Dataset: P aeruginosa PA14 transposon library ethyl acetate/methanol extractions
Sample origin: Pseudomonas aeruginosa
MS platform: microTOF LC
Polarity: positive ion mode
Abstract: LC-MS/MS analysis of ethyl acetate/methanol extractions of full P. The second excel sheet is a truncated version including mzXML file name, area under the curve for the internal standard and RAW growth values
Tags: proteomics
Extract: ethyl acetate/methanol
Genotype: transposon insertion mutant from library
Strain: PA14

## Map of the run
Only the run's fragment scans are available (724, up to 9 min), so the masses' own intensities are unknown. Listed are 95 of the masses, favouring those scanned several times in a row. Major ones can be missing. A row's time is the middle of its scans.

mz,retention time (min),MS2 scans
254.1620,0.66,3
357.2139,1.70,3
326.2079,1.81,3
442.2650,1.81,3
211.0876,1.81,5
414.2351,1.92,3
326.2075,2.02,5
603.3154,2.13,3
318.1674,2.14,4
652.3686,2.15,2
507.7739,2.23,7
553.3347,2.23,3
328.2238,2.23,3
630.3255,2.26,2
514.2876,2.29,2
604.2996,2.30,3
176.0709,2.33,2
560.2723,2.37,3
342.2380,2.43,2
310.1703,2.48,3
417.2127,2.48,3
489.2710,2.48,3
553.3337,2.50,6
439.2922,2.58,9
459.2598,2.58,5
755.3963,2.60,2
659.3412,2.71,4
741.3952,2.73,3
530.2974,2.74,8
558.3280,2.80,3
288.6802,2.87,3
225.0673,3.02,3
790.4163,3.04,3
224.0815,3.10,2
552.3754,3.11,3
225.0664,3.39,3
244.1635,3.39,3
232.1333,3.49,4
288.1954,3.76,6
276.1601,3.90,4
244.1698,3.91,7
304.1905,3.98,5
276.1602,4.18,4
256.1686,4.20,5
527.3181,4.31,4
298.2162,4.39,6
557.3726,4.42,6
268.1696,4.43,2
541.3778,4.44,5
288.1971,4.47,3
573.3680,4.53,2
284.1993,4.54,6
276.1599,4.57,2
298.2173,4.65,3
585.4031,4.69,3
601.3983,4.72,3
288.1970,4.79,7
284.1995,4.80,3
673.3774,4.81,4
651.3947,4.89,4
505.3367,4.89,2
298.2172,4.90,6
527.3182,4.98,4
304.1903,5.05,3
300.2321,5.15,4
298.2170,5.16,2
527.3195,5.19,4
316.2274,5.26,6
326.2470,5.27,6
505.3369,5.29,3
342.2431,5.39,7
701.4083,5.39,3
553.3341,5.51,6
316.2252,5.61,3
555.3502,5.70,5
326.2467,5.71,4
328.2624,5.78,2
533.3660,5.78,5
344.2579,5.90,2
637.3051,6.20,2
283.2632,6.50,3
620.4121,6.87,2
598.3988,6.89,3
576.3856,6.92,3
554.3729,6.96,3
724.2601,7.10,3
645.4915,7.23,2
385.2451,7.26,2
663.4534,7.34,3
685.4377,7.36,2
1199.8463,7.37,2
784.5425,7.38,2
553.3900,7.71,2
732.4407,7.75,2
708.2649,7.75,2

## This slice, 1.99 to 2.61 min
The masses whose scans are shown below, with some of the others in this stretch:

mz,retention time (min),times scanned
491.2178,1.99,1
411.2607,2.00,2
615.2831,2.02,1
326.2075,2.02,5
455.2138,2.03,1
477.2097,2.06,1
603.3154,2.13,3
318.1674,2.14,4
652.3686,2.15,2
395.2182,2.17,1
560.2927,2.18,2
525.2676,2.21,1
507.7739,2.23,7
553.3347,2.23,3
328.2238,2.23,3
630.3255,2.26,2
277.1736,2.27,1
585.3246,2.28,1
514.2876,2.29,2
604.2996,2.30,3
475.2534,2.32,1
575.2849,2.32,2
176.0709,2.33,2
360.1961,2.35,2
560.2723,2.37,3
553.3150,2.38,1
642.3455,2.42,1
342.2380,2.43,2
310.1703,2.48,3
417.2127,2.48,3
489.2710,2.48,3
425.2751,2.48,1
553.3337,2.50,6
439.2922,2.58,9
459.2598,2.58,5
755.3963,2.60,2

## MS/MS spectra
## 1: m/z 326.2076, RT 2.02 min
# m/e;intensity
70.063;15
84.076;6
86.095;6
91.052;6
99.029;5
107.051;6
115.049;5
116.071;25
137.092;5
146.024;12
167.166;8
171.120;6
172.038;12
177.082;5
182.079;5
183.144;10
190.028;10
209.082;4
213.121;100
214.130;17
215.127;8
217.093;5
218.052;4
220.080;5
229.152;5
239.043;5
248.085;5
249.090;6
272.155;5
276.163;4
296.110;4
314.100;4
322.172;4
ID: C16H28N3O4+; most likely C16H27N3O4 as [M+H]+. No structure assigned. Much of the strong signal is not assigned to this ion.

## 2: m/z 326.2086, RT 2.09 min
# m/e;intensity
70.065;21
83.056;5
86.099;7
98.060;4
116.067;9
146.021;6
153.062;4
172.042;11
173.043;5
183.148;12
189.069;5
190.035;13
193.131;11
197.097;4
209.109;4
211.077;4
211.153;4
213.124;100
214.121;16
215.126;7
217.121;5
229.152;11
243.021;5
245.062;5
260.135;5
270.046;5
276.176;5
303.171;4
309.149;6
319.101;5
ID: C16H28N3O4+; most likely C16H27N3O4 as [M+H]+. No structure assigned.
Structure candidates for C16H27N3O4 [M+H]+, most likely first: Ile-Pro-Pro, CCC(C)C(N)C(=O)N1CCCC1C(=O)N1CCCC1C(=O)O (0.38) | Leu-Pro-Pro, CC(C)CC(N)C(=O)N1CCCC1C(=O)N1CCCC1C(=O)O (0.30) | not listed (0.32)

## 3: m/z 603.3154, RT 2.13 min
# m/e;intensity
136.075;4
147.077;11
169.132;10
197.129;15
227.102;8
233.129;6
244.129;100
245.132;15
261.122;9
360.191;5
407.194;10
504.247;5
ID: [M+H]+ of C29H42N6O8; probably CC(C)C(N)C(=O)N1CCCC1C(=O)NC(Cc1ccc(O)cc1)C(=O)N1CCCC1C(=O)NC(CCC(N)=O)C(=O)O or a near isomer. Class: Polypeptides.

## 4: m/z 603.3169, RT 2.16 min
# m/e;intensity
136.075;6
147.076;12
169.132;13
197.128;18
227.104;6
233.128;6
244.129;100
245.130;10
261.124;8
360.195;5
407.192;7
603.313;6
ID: [M+H]+ of C29H42N6O8; probably CC(C)C(N)C(=O)N1CCCC1C(=O)NC(Cc1ccc(O)cc1)C(=O)N1CCCC1C(=O)NC(CCC(N)=O)C(=O)O or a near isomer. Class: Polypeptides.

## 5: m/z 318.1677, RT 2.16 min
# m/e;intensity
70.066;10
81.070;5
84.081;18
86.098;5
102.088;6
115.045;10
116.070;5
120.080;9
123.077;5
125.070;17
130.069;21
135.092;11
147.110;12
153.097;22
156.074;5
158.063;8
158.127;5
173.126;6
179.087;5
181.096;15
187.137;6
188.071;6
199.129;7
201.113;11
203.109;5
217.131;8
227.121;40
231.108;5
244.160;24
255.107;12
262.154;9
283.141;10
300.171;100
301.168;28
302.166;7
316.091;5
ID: Tentative composition C18H24NO4+. A better scan would help confirm this. Much of the strong signal is not assigned to this ion.

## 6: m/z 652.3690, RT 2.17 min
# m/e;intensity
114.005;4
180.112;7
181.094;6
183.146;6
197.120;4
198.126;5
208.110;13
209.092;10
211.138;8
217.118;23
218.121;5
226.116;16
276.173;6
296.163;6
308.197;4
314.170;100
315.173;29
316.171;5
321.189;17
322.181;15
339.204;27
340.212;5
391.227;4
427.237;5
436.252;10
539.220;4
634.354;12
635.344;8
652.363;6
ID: C30H50N7O9+; most likely C30H49N7O9 as [M+H]+. No structure assigned. Class: Polypeptides. A better scan would help confirm this.
Structure candidates for C30H49N7O9 [M+H]+, most likely first: CC(C)CC(NC(=O)C1CCCN1C(=O)C(N)CCC(N)=O)C(=O)N1CCCC1C(=O)N1CCCC1C(=O)NC(C(=O)O)C(C)O (in silico) (0.11) | not listed (0.89)

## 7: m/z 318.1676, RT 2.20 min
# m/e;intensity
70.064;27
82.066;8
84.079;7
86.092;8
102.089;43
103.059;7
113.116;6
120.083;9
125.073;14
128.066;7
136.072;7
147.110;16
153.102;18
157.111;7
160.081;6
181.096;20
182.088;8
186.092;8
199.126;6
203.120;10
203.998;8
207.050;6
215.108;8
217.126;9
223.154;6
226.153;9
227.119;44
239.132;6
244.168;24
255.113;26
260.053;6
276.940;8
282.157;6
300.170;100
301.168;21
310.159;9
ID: Tentative composition C13H24N3O6+. The call may need more than this one scan. Much of the strong signal is not assigned to this ion.

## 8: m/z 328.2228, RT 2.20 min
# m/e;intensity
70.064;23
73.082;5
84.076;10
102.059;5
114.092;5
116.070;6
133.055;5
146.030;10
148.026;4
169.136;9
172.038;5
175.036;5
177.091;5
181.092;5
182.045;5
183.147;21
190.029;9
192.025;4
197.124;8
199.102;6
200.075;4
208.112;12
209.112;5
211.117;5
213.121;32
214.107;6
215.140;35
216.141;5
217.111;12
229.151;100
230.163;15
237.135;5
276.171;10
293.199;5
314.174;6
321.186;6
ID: C16H30N3O4+; most likely C16H29N3O4 as [M+H]+. No structure assigned.
Structure candidates for C16H29N3O4 [M+H]+, most likely first: Diprotin B, CC(C)CC(NC(=O)C1CCCN1C(=O)C(N)C(C)C)C(=O)O (0.21) | CCC(C)C(NC(=O)C1CCCN1C(=O)C(N)C(C)C)C(=O)O (0.16) | Ile-Pro-Val, CCC(C)C(N)C(=O)N1CCCC1C(=O)NC(C(=O)O)C(C)C (0.05) | not listed (0.58)

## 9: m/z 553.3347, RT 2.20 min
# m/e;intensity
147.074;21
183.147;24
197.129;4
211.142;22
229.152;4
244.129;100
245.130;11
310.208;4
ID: Tentatively CC(C)CC(N)C(=O)N1CCCC1C(=O)NC(C(=O)N1CCCC1C(=O)NC(CCC(N)=O)C(=O)O)C(C)C or a related isomer (C26H44N6O7, [M+H]+).

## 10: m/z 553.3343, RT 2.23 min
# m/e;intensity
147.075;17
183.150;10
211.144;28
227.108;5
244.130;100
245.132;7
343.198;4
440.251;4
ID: Tentatively CC(C)CC(N)C(=O)N1CCCC1C(=O)NC(C(=O)N1CCCC1C(=O)NC(CCC(N)=O)C(=O)O)C(C)C or a related isomer (C26H44N6O7, [M+H]+).

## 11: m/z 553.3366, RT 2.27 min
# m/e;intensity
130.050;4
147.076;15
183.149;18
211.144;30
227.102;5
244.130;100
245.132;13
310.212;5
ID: Tentatively CC(C)CC(N)C(=O)N1CCCC1C(=O)NC(C(=O)N1CCCC1C(=O)NC(CCC(N)=O)C(=O)O)C(C)C or a related isomer (C26H44N6O7, [M+H]+).

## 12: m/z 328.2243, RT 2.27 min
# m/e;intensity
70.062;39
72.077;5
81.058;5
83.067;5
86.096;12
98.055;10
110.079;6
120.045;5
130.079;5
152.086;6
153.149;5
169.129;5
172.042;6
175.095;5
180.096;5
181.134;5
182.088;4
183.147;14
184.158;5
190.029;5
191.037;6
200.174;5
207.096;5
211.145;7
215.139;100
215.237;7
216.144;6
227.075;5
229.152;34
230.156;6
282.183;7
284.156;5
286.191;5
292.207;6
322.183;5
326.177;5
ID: C16H30N3O4+; most likely C16H29N3O4 as [M+H]+. No structure assigned.
Structure candidates for C16H29N3O4 [M+H]+, most likely first: Ile-Pro-Val, CCC(C)C(N)C(=O)N1CCCC1C(=O)NC(C(=O)O)C(C)C (0.29) | Leu-Pro-Val, CC(C)CC(N)C(=O)N1CCCC1C(=O)NC(C(=O)O)C(C)C (0.10) | CCC(C)C(NC(=O)C1CCCN1C(=O)C(N)C(C)C)C(=O)O (0.03) | not listed (0.58)

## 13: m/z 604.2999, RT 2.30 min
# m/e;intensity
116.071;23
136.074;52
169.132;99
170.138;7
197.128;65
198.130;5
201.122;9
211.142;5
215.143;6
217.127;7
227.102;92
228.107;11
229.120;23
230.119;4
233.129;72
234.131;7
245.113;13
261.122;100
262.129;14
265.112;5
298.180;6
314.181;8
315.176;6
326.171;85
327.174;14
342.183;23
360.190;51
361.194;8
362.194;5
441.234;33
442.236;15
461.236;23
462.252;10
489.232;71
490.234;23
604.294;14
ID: C29H42N5O9+; most likely C29H41N5O9 as [M+H]+. No structure assigned. A better scan would help confirm this.
Structure candidates for C29H41N5O9 [M+H]+, most likely first: beta-casochemotide-1, CC(C)C(NC(=O)C1CCCN1C(=O)C(N)Cc1ccc(O)cc1)C(=O)NC(CCC(=O)O)C(=O)N1CCCC1C(=O)O (0.19) | CC(C)C(NC(=O)C(CCC(=O)O)NC(=O)C1CCCN1C(=O)C(N)Cc1ccc(O)cc1)C(=O)N1CCCC1C(=O)O (in silico) (0.04) | not listed (0.77)

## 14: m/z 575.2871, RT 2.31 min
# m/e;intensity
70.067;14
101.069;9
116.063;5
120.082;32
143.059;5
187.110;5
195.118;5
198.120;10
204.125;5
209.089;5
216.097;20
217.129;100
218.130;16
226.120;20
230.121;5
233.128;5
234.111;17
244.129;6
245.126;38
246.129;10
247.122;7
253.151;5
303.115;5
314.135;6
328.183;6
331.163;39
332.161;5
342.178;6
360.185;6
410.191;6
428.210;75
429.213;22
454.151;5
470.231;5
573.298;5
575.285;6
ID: Tentative composition C27H39N6O8+. A better scan would help confirm this.
Structure candidates for C27H38N6O8 [M+H]+, most likely first: NC(=O)CCC(NC(=O)C1CCCN1C(=O)C1CCCN1C(=O)C(N)Cc1ccccc1)C(=O)NC(CO)C(=O)O (0.48) | not listed (0.52)

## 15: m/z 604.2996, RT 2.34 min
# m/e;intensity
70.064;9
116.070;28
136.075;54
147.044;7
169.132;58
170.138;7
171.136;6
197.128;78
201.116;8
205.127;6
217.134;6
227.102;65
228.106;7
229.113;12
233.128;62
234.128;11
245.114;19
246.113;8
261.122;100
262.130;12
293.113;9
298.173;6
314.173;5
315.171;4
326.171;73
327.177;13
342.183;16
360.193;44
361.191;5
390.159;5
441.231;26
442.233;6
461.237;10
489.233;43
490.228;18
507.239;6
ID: [M+H]+ of C29H41N5O9; probably beta-casochemotide-1, CC(C)C(NC(=O)C1CCCN1C(=O)C(N)Cc1ccc(O)cc1)C(=O)NC(CCC(=O)O)C(=O)N1CCCC1C(=O)O or a near isomer. Class: Polypeptides.

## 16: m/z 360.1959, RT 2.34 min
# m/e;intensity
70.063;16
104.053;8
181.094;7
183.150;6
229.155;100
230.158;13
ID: C16H30N3O4S+; most likely C16H29N3O4S as [M+H]+. No structure assigned.
Structure candidates for C16H29N3O4S [M+H]+, most likely first: Met-Pro-Ile, CCC(C)C(NC(=O)C1CCCN1C(=O)C(N)CCSC)C(=O)O (0.26) | Met-Pro-Leu, CSCCC(N)C(=O)N1CCCC1C(=O)NC(CC(C)C)C(=O)O (0.21) | not listed (0.53)

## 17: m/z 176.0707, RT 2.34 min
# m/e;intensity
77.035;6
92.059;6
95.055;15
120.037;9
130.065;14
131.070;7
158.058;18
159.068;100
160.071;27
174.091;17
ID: C10H10NO2+; most likely C10H9NO2 as [M+H]+. No structure assigned. A better scan would help confirm this.
Structure candidates for C10H9NO2 [M+H]+, most likely first: Cc1cc(O)c2ccccc2[n+]1[O-] (in silico) (0.11) | not listed (0.89)

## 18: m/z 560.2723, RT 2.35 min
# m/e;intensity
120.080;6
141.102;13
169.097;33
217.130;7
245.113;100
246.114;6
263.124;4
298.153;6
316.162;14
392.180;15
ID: [M+H]+ of C27H37N5O8; probably CC(N)C(=O)N1CCCC1C(=O)NC(Cc1ccccc1)C(=O)N1CCCC1C(=O)NC(CCC(=O)O)C(=O)O or a near isomer. Class: Polypeptides.

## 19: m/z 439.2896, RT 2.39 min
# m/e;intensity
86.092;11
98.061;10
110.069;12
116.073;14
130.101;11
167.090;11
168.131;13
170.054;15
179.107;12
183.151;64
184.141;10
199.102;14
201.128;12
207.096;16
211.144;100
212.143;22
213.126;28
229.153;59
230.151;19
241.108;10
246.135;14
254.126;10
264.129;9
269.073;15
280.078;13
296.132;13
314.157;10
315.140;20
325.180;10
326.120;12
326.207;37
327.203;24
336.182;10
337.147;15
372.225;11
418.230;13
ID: C22H39N4O5+; most likely C22H38N4O5 as [M+H]+. No structure assigned. Class: Polypeptides. A better scan would help confirm this.
Structure candidates for C22H38N4O5 [M+H]+, most likely first: CCC(C)C(N)C(=O)N1CCCC1C(=O)NC(CC(C)C)C(=O)N1CCCC1C(=O)O (in silico) (0.06) | CC(C)CC(N)C(=O)N1CCCC1C(=O)NC(CC(C)C)C(=O)N1CCCC1C(=O)O (in silico) (0.05) | CCC(C)C(NC(=O)C1CCCN1C(=O)C(N)CC(C)C)C(=O)N1CCCC1C(=O)O (in silico) (0.03) | not listed (0.86)

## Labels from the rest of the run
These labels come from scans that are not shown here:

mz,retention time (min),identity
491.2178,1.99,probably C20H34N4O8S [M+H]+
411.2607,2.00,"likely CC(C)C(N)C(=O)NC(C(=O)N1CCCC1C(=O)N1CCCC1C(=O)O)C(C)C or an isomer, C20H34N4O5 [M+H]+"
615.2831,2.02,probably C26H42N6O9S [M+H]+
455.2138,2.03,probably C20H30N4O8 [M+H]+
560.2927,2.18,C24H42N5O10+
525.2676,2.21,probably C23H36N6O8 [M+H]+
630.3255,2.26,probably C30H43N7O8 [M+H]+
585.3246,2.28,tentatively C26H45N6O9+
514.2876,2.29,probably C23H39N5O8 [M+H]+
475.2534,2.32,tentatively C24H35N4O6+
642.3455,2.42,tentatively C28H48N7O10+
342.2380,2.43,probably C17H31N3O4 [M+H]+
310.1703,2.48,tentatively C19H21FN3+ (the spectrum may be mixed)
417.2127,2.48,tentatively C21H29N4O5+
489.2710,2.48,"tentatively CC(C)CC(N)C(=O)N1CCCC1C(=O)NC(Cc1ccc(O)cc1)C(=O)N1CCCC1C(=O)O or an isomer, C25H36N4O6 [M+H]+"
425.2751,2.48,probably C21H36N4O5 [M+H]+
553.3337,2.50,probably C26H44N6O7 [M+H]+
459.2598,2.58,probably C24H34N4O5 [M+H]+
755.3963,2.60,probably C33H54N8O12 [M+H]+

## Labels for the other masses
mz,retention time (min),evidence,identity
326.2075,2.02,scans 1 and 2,probably C16H27N3O4 [M+H]+ (the spectrum may be mixed)
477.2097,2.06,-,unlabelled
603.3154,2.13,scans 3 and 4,"likely CC(C)C(N)C(=O)N1CCCC1C(=O)NC(Cc1ccc(O)cc1)C(=O)N1CCCC1C(=O)NC(CCC(N)=O)C(=O)O or an isomer, C29H42N6O8 [M+H]+"
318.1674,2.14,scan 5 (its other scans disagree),tentatively C18H24NO4+ (the spectrum may be mixed)
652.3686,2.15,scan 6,probably C30H49N7O9 [M+H]+
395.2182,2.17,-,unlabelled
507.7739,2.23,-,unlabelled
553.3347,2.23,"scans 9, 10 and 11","tentatively CC(C)CC(N)C(=O)N1CCCC1C(=O)NC(C(=O)N1CCCC1C(=O)NC(CCC(N)=O)C(=O)O)C(C)C or an isomer, C26H44N6O7 [M+H]+"
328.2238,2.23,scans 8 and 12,probably C16H29N3O4 [M+H]+
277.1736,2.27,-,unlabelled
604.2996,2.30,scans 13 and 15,"likely beta-casochemotide-1 or an isomer, C29H41N5O9 [M+H]+"
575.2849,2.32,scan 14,tentatively C27H39N6O8+
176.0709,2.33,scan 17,probably C10H9NO2 [M+H]+
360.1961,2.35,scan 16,probably C16H29N3O4S [M+H]+
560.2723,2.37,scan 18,"likely CC(N)C(=O)N1CCCC1C(=O)NC(Cc1ccccc1)C(=O)N1CCCC1C(=O)NC(CCC(=O)O)C(=O)O or an isomer, C27H37N5O8 [M+H]+"
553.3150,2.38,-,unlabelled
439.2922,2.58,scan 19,probably C22H38N4O5 [M+H]+